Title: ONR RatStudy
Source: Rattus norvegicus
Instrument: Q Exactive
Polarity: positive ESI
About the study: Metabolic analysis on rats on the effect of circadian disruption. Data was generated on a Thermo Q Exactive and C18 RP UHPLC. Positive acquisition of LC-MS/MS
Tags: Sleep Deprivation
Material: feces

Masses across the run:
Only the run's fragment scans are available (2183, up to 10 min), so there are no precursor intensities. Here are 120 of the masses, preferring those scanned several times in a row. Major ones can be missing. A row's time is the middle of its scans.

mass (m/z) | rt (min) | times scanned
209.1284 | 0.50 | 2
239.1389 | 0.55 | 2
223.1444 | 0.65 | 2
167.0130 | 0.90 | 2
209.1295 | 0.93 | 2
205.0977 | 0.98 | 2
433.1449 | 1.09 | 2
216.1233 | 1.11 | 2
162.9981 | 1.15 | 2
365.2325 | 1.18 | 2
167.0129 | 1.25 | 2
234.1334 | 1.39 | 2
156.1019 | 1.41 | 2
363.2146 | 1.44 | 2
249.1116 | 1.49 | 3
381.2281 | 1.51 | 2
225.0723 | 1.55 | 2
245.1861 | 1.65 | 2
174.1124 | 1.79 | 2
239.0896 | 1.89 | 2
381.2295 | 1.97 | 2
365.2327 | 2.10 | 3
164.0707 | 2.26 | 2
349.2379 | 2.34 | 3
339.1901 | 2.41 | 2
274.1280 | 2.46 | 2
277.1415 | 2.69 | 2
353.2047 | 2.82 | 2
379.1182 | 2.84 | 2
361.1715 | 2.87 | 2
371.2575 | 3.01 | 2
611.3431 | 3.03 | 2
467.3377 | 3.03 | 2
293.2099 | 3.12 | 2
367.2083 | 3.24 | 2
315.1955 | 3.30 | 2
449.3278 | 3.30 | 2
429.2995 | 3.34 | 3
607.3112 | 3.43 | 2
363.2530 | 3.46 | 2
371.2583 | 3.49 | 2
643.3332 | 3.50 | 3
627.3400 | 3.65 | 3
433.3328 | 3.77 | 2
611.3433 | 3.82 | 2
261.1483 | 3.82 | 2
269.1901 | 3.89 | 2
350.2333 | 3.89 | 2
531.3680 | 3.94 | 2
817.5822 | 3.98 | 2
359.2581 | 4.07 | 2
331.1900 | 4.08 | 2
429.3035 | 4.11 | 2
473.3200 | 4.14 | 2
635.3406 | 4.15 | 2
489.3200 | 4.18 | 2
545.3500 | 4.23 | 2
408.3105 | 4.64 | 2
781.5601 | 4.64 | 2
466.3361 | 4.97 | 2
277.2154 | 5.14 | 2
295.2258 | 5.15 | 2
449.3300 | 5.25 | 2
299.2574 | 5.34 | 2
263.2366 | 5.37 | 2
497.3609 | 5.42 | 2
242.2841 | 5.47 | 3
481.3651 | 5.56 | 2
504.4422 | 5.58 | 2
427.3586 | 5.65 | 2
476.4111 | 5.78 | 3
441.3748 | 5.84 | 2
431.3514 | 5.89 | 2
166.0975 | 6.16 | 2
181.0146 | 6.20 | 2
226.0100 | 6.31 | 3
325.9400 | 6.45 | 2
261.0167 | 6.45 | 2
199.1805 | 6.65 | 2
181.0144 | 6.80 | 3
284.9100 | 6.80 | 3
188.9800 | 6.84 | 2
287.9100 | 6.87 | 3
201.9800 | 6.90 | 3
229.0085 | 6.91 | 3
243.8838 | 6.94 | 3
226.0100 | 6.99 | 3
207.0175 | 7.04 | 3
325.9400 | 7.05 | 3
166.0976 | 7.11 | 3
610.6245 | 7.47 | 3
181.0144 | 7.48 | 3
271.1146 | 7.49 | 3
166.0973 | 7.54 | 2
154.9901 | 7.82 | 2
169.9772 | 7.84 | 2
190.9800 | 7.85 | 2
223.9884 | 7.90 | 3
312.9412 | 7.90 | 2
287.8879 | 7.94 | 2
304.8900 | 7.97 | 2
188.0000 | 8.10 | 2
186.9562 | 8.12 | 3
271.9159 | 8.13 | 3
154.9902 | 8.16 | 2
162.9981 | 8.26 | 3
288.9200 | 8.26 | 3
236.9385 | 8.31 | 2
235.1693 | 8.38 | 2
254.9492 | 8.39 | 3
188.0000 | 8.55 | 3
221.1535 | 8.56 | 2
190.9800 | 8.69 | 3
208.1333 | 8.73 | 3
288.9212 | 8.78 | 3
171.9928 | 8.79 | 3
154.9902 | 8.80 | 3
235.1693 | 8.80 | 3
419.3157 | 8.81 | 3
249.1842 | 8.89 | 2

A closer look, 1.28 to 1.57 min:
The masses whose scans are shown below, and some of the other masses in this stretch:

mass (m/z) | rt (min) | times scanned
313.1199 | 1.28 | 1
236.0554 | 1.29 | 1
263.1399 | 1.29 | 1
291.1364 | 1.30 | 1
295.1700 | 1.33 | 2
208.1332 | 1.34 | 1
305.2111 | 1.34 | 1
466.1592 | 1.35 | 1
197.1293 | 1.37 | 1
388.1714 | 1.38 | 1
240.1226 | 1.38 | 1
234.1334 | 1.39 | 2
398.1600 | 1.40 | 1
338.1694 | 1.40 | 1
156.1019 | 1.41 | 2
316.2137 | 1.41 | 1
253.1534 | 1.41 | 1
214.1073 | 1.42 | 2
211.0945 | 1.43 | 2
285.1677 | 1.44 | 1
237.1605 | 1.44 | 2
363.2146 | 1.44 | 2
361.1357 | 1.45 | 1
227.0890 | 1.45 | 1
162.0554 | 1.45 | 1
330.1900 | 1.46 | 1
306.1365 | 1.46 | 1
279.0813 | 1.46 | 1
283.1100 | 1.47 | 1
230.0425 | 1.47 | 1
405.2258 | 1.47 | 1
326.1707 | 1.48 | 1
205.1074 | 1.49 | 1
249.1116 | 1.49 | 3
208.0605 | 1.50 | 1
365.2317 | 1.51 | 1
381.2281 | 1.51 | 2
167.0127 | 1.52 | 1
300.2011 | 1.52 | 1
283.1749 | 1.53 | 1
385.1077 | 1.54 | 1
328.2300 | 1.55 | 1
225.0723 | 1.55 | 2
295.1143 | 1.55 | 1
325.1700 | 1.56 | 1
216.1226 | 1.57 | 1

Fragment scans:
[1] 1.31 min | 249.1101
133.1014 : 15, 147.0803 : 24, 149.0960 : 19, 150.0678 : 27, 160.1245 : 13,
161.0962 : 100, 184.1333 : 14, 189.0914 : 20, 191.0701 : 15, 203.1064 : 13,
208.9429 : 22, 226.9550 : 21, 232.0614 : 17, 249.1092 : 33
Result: Tentative composition C12H18NaO4+.
Peak assignments: 147.0803: C10H11O+; 149.0960: C10H13O+; 150.0678: C9H10O2+•; 161.0962: C11H13O+; 189.0914: C12H13O2+; 249.1092: precursor

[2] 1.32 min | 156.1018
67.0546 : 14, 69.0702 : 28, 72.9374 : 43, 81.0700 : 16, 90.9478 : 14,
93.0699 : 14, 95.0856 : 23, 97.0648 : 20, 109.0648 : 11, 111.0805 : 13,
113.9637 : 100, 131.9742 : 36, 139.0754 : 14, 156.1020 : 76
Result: Ion formula C8H14NO2+; adduct and structure open.

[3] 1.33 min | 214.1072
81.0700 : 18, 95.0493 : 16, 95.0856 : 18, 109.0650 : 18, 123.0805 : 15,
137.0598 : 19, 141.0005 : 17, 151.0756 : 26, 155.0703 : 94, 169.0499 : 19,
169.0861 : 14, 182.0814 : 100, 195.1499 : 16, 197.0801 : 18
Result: C10H16NO4+; most likely C10H15NO4 as [M+H]+. No structure assigned.
Peak assignments: 81.0700: C6H9+; 95.0493: C6H7O+; 95.0856: C7H11+; 109.0650: C7H9O+; 123.0805: C8H11O+; 137.0598: C8H9O2+; 151.0756: C9H11O2+; 155.0703: C8H11O3+; 169.0499: C8H9O4+; 169.0861: C9H13O3+; 182.0814: C9H12NO3+; 197.0801: C10H13O4+

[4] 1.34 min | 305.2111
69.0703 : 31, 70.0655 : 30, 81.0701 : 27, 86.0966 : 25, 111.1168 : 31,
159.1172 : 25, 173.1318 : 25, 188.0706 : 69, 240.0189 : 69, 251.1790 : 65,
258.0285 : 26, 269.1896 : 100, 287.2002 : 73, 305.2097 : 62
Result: Precursor loses H2O to 287.2002, 2 H2O to 269.1896, 3 H2O to 251.1790. Fragments with one fitting formula: 159.1172 C12H15+, 111.1168 C8H15+, 86.0966 C5H12N+, 81.0701 C6H9+, 70.0655 C4H8N+, 69.0703 C5H9+. Often a marker: 86.0966 (leucine or isoleucine immonium), 70.0655 (proline immonium); isomers are possible.

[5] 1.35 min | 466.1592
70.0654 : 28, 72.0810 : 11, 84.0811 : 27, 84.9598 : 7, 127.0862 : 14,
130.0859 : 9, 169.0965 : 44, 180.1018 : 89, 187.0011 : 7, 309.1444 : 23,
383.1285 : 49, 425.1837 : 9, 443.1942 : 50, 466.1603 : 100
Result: Fragments with one fitting formula: 84.0811 C5H10N+, 72.0810 C4H10N+, 70.0654 C4H8N+. Often a marker: 84.0811 (lysine or pipecolate immonium), 70.0654 (proline immonium); isomers are possible.

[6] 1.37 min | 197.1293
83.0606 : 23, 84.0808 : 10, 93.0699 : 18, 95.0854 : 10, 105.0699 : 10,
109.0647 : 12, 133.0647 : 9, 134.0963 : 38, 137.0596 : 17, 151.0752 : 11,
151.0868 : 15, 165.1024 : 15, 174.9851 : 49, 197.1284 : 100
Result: C10H17N2O2+; most likely C10H16N2O2 as [M+H]+. No structure assigned.
Peak assignments: 83.0606: C4H7N2+; 84.0808: C5H10N+; 93.0699: C7H9+; 95.0854: C7H11+; 105.0699: C8H9+; 109.0647: C7H9O+; 133.0647: C9H9O+; 134.0963: C9H12N+; 137.0596: C8H9O2+; 151.0752: C9H11O2+; 151.0868: C8H11N2O+; 165.1024: C9H13N2O+; 197.1284: precursor

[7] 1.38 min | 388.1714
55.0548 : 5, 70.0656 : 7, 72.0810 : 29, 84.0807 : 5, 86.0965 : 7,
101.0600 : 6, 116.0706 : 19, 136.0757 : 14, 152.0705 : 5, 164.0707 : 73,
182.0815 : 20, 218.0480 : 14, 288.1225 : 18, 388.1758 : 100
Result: Fragments with one fitting formula: 116.0706 C5H10NO2+, 101.0600 C5H9O2+, 86.0965 C5H12N+, 84.0807 C5H10N+, 72.0810 C4H10N+, 70.0656 C4H8N+, 55.0548 C4H7+.

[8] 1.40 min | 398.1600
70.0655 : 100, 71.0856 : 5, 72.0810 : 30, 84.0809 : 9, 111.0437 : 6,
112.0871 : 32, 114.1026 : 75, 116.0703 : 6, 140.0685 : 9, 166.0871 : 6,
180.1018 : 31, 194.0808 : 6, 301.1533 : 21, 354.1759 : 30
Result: Fragments with one fitting formula: 116.0703 C5H10NO2+, 84.0809 C5H10N+, 72.0810 C4H10N+, 71.0856 C5H11+, 70.0655 C4H8N+. Often a marker: 70.0655 (proline immonium); isomers are possible.

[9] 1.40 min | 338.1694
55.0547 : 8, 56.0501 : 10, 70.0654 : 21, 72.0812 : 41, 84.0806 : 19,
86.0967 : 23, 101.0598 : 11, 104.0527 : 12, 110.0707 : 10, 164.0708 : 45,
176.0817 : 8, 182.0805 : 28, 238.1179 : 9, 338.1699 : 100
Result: C16H24N3O5+; most likely C16H23N3O5 as [M+H]+. No structure assigned. A better scan would help confirm this.
Peak assignments: 55.0547: C4H7+; 56.0501: C3H6N+; 70.0654: C4H8N+; 72.0812: C4H10N+; 84.0806: C5H10N+; 86.0967: C5H12N+; 101.0598: C5H9O2+; 110.0707: C5H8N3+; 164.0708: C9H10NO2+; 176.0817: C9H10N3O+; 182.0805: C9H12NO3+; 238.1179: C11H16N3O3+; 338.1699: precursor

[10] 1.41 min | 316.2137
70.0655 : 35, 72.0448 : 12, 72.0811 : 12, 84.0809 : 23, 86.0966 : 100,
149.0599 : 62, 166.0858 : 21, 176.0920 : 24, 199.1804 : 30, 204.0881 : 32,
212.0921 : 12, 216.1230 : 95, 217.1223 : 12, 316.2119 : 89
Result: C16H30NO5+; most likely C16H29NO5 as [M+H]+. No structure assigned. A better scan would help confirm this.
Peak assignments: 70.0655: C4H8N+; 72.0448: C3H6NO+; 72.0811: C4H10N+; 84.0809: C5H10N+; 86.0966: C5H12N+; 149.0599: C9H9O2+; 166.0858: C9H12NO2+; 176.0920: C7H14NO4+; 216.1230: C10H18NO4+; 217.1223: C14H17O2+; 316.2119: precursor
Chance of each structure for C16H29NO5 [M+H]+: COC(=O)CCC(=O)OCCN1C(C)(C)CC(O)CC1(C)C: 0.35; C=C(CC(=O)OC)OOCCN1C(C)(C)CC(O)CC1(C)C: 0.03; something else: 0.62

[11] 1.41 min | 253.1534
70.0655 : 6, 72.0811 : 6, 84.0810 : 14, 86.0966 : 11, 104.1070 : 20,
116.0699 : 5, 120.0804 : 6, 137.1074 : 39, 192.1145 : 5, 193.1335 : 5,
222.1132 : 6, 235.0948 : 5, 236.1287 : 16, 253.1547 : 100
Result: Tentative composition C13H21N2O3+. A better scan would help confirm this.
Peak assignments: 70.0655: C4H8N+; 72.0811: C4H10N+; 84.0810: C5H10N+; 86.0966: C5H12N+; 104.1070: C5H14NO+; 116.0699: C5H10NO2+; 120.0804: C8H10N+; 137.1074: C8H13N2+; 192.1145: C12H16O2+•; 193.1335: C11H17N2O+; 222.1132: C12H16NO3+; 236.1287: C13H18NO3+; 253.1547: precursor
Chance of each structure for C13H20N2O3 [M+H]+: NCCCCNC(Cc1ccc(O)cc1)C(=O)O: 0.30; something else: 0.70

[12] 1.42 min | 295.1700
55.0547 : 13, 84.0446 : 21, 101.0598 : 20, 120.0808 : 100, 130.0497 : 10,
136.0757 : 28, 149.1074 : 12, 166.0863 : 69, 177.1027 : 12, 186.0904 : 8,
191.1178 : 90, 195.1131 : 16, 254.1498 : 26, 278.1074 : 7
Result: Fragments with one fitting formula: 149.1074 C9H13N2+, 120.0808 C8H10N+, 84.0446 C4H6NO+, 55.0547 C4H7+. Often a marker: 120.0808 (phenylalanine immonium), 84.0446 (glutamate or glutamine fragment); isomers are possible. Ranked ion formulas (unconfirmed): C12H27N2O4S+ 0.10.

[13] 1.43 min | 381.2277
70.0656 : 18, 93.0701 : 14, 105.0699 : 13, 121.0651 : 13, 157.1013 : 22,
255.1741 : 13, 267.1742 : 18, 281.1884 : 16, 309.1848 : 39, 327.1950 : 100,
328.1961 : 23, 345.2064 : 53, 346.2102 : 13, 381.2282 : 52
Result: Precursor loses 2 H2O to 345.2064, 3 H2O to 327.1950. Fragments with one fitting formula: 157.1013 C12H13+, 121.0651 C8H9O+, 105.0699 C8H9+, 93.0701 C7H9+, 70.0656 C4H8N+. Often a marker: 70.0656 (proline immonium); isomers are possible. Ranked ion formulas (unconfirmed): C22H29N4O2+ 0.26.

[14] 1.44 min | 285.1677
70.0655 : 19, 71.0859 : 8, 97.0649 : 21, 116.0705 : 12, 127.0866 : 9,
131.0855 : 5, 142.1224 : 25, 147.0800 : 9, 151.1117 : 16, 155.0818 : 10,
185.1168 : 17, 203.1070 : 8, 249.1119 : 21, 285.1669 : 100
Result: Fragments with one fitting formula: 131.0855 C10H11+, 71.0859 C5H11+, 70.0655 C4H8N+. Often a marker: 70.0655 (proline immonium); isomers are possible.

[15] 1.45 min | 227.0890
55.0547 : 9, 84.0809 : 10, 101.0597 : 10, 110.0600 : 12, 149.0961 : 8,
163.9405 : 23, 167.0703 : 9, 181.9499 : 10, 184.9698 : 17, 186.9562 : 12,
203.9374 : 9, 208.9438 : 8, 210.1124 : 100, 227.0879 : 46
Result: Fragments with one fitting formula: 84.0809 C5H10N+, 55.0547 C4H7+.

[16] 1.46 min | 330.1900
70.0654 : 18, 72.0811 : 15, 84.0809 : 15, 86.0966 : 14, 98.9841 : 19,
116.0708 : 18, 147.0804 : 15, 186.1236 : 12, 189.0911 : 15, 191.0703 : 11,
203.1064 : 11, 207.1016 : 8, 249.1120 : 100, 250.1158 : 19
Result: Fragments with one fitting formula: 116.0708 C5H10NO2+, 86.0966 C5H12N+, 84.0809 C5H10N+, 72.0811 C4H10N+, 70.0654 C4H8N+. Often a marker: 84.0809 (lysine or pipecolate immonium), 70.0654 (proline immonium); isomers are possible.

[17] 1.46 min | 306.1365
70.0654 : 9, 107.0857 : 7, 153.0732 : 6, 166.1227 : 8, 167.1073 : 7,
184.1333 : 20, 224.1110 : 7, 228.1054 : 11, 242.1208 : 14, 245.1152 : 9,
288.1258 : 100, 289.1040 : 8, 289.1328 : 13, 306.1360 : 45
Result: Precursor loses H2O to 288.1258, CH2O2 + H2O to 242.1208. Ranked ion formulas (unconfirmed): C13H24NO5S+ 0.86. If right, neutral C13H23NO5S, [M+H]+. Under C13H24NO5S+: assigned ions: 288.1258 C13H22NO4S+, 242.1208 C12H20NO2S+, 228.1054 C11H18NO2S+, 224.1110 C12H18NOS+, 184.1333 C10H18NO2+, 167.1073 C10H15O2+, 166.1227 C10H16NO+, 153.0732 C9H13S+, 107.0857 C8H11+, 70.0654 C4H8N+.

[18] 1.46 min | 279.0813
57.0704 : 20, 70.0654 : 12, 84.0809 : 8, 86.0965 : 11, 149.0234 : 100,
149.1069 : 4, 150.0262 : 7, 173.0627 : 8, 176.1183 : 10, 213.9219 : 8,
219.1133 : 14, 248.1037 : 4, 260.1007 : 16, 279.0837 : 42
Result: Fragments with one fitting formula: 84.0809 C5H10N+, 70.0654 C4H8N+, 57.0704 C4H9+.

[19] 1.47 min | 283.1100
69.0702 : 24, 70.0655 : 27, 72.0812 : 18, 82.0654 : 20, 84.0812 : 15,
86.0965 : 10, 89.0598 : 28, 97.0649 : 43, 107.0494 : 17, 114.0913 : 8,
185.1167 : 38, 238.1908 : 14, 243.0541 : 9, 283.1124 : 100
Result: Fragments with one fitting formula: 89.0598 C4H9O2+, 86.0965 C5H12N+, 84.0812 C5H10N+, 82.0654 C5H8N+, 72.0812 C4H10N+, 70.0655 C4H8N+, 69.0702 C5H9+. Often a marker: 89.0598 (polyethylene glycol unit), 86.0965 (leucine or isoleucine immonium), 84.0812 (lysine or pipecolate immonium); isomers are possible. Ranked ion formulas (unconfirmed): C13H19N2O3S+ 0.15.

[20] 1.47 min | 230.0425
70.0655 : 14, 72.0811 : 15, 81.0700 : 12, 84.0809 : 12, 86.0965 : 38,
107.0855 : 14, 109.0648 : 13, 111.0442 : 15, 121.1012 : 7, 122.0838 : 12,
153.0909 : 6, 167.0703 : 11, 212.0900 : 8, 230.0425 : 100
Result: Ion formula C10H9NNaO4+; adduct and structure open. This ion alone may not settle the call.

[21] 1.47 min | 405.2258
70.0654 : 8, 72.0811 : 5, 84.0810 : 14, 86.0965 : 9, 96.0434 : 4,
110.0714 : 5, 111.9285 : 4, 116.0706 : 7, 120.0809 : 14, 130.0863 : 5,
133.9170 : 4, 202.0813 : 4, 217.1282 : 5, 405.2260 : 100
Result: Tentative composition C24H29N4O2+. A better scan would help confirm this.
Peak assignments: 70.0654: C4H8N+; 72.0811: C4H10N+; 84.0810: C5H10N+; 86.0965: C5H12N+; 110.0714: C5H8N3+; 116.0706: C5H10NO2+; 120.0809: C8H10N+; 130.0863: C6H12NO2+; 405.2260: precursor
Chance of each structure for C24H28N4O2 [M+H]+: CCCN1CC=C2C(C#N)(C#N)C(N)=C(C)C(c3ccc(C(=O)OC)cc3)C2(C)C1: 0.26; something else: 0.74

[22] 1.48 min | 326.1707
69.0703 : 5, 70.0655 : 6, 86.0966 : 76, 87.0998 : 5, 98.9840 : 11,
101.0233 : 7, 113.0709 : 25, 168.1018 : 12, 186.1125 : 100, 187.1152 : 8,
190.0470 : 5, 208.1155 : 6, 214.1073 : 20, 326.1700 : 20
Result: Tentative composition C15H24N3O5+. This ion alone may not settle the call.
Peak assignments: 69.0703: C5H9+; 70.0655: C4H8N+; 86.0966: C5H12N+; 101.0233: C4H5O3+; 113.0709: C5H9N2O+; 168.1018: C9H14NO2+; 186.1125: C9H16NO3+; 190.0470: C5H8N3O5+; 214.1073: C10H16NO4+; 326.1700: precursor

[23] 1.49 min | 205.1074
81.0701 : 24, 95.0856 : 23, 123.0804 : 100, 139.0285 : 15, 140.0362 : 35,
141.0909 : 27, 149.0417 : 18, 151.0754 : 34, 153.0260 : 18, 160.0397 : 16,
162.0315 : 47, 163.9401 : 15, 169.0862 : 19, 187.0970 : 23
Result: C9H17O5+; most likely C9H16O5 as [M+H]+. No structure assigned.
Peak assignments: 81.0701: C6H9+; 95.0856: C7H11+; 123.0804: C8H11O+; 141.0909: C8H13O2+; 151.0754: C9H11O2+; 169.0862: C9H13O3+; 187.0970: C9H15O4+
Chance of each structure for C9H16O5 [M+H]+: 3-hydroxynonanedioic acid, O=C(O)CCCCCC(O)CC(=O)O (in silico): 0.06; 4-hydroxynonanedioic acid, O=C(O)CCCCC(O)CCC(=O)O: 0.06; something else: 0.88

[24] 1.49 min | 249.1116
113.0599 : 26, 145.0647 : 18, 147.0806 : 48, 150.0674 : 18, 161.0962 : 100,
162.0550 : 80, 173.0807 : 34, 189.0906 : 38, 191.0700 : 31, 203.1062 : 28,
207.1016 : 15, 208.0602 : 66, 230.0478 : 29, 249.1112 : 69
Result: Precursor loses C2H2O to 207.1016, CH2O2 to 203.1062, C2H4O2 to 189.0906.

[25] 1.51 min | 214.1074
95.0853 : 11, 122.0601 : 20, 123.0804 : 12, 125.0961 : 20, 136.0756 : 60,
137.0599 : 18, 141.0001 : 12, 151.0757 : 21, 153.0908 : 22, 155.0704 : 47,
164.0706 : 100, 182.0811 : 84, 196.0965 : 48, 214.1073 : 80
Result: Ion formula C10H16NO4+; adduct and structure open.
Peak assignments: 95.0853: C7H11+; 122.0601: C7H8NO+; 123.0804: C8H11O+; 125.0961: C8H13O+; 136.0756: C8H10NO+; 137.0599: C8H9O2+; 151.0757: C9H11O2+; 153.0908: C9H13O2+; 155.0704: C8H11O3+; 164.0706: C9H10NO2+; 182.0811: C9H12NO3+; 196.0965: C10H14NO3+; 214.1073: precursor

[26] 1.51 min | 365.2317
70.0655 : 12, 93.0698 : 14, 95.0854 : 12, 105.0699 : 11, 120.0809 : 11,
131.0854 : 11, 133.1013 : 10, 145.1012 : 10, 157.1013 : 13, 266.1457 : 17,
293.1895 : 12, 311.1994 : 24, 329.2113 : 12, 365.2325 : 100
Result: Precursor loses 2 H2O to 329.2113, 3 H2O to 311.1994. Fragments with one fitting formula: 157.1013 C12H13+, 145.1012 C11H13+, 131.0854 C10H11+, 120.0809 C8H10N+, 105.0699 C8H9+, 95.0854 C7H11+, 93.0698 C7H9+, 70.0655 C4H8N+. Often a marker: 120.0809 (phenylalanine immonium), 70.0655 (proline immonium); isomers are possible.

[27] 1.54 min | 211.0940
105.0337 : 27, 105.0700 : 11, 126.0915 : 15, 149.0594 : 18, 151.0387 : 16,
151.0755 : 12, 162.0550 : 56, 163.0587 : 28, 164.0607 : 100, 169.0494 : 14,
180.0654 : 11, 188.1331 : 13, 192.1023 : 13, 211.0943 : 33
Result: Tentative composition C9H16NaO4+. This spectrum alone may not be enough to confirm it. Much of the strong signal is not assigned to this ion.

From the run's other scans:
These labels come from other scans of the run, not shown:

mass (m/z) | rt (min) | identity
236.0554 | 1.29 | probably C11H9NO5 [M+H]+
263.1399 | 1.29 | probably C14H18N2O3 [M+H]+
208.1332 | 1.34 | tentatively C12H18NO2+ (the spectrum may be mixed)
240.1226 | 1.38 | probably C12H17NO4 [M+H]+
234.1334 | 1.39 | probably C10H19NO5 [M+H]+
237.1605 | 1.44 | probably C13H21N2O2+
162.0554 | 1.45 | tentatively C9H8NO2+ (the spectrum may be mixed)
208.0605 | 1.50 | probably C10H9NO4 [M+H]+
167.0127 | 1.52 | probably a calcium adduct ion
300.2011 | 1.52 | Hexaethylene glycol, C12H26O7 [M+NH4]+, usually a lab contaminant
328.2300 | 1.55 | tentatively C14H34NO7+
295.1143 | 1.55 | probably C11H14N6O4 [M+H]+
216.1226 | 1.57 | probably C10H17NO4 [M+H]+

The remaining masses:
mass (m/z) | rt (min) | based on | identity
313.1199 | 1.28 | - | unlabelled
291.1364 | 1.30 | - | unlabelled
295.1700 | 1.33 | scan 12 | unlabelled
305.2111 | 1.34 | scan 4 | unlabelled
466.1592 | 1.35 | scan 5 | unlabelled
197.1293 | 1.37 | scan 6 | probably C10H16N2O2 [M+H]+
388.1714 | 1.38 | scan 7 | unlabelled
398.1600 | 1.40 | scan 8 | unlabelled
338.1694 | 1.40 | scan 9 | probably C16H23N3O5 [M+H]+
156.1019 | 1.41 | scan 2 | probably C8H14NO2+
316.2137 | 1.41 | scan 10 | probably C16H29NO5 [M+H]+
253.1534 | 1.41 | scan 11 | tentatively C13H21N2O3+
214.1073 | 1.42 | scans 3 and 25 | probably C10H15NO4 [M+H]+
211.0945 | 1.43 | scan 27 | tentatively C9H16NaO4+ (the spectrum may be mixed)
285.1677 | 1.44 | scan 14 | unlabelled
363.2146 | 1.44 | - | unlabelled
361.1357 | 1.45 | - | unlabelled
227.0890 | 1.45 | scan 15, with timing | probably [M+Na]+ of the molecule that gives 205.1074 (C9H16O5)
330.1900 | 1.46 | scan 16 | unlabelled
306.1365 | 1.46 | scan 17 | unlabelled
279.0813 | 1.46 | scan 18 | unlabelled
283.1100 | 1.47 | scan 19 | unlabelled
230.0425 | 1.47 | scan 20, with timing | probably [M+Na]+ of the molecule that gives 208.0605 (C10H9NO4)
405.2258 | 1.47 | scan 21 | tentatively C24H29N4O2+
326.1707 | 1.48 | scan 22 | tentatively C15H24N3O5+
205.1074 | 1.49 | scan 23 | probably C9H16O5 [M+H]+
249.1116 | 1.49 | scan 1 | tentatively C12H18NaO4+
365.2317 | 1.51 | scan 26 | unlabelled
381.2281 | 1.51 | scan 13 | unlabelled
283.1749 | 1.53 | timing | probably [M+H]+ of the molecule that gives 300.2011 (Hexaethylene glycol), usually a lab contaminant
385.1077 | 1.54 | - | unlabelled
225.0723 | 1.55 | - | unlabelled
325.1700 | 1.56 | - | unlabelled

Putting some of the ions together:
- At 1.49 min, 2 masses probably come from one molecule, C9H16O5: 205.1074 [M+H]+ and 227.0890 [M+Na]+.
- At 1.50 min, 2 masses probably come from one molecule, C10H9NO4: 208.0605 [M+H]+ and 230.0425 [M+Na]+.
- At 1.52 min, 2 masses probably come from one molecule, Hexaethylene glycol (C12H26O7), usually a lab contaminant: 300.2011 [M+NH4]+ and 283.1749 [M+H]+.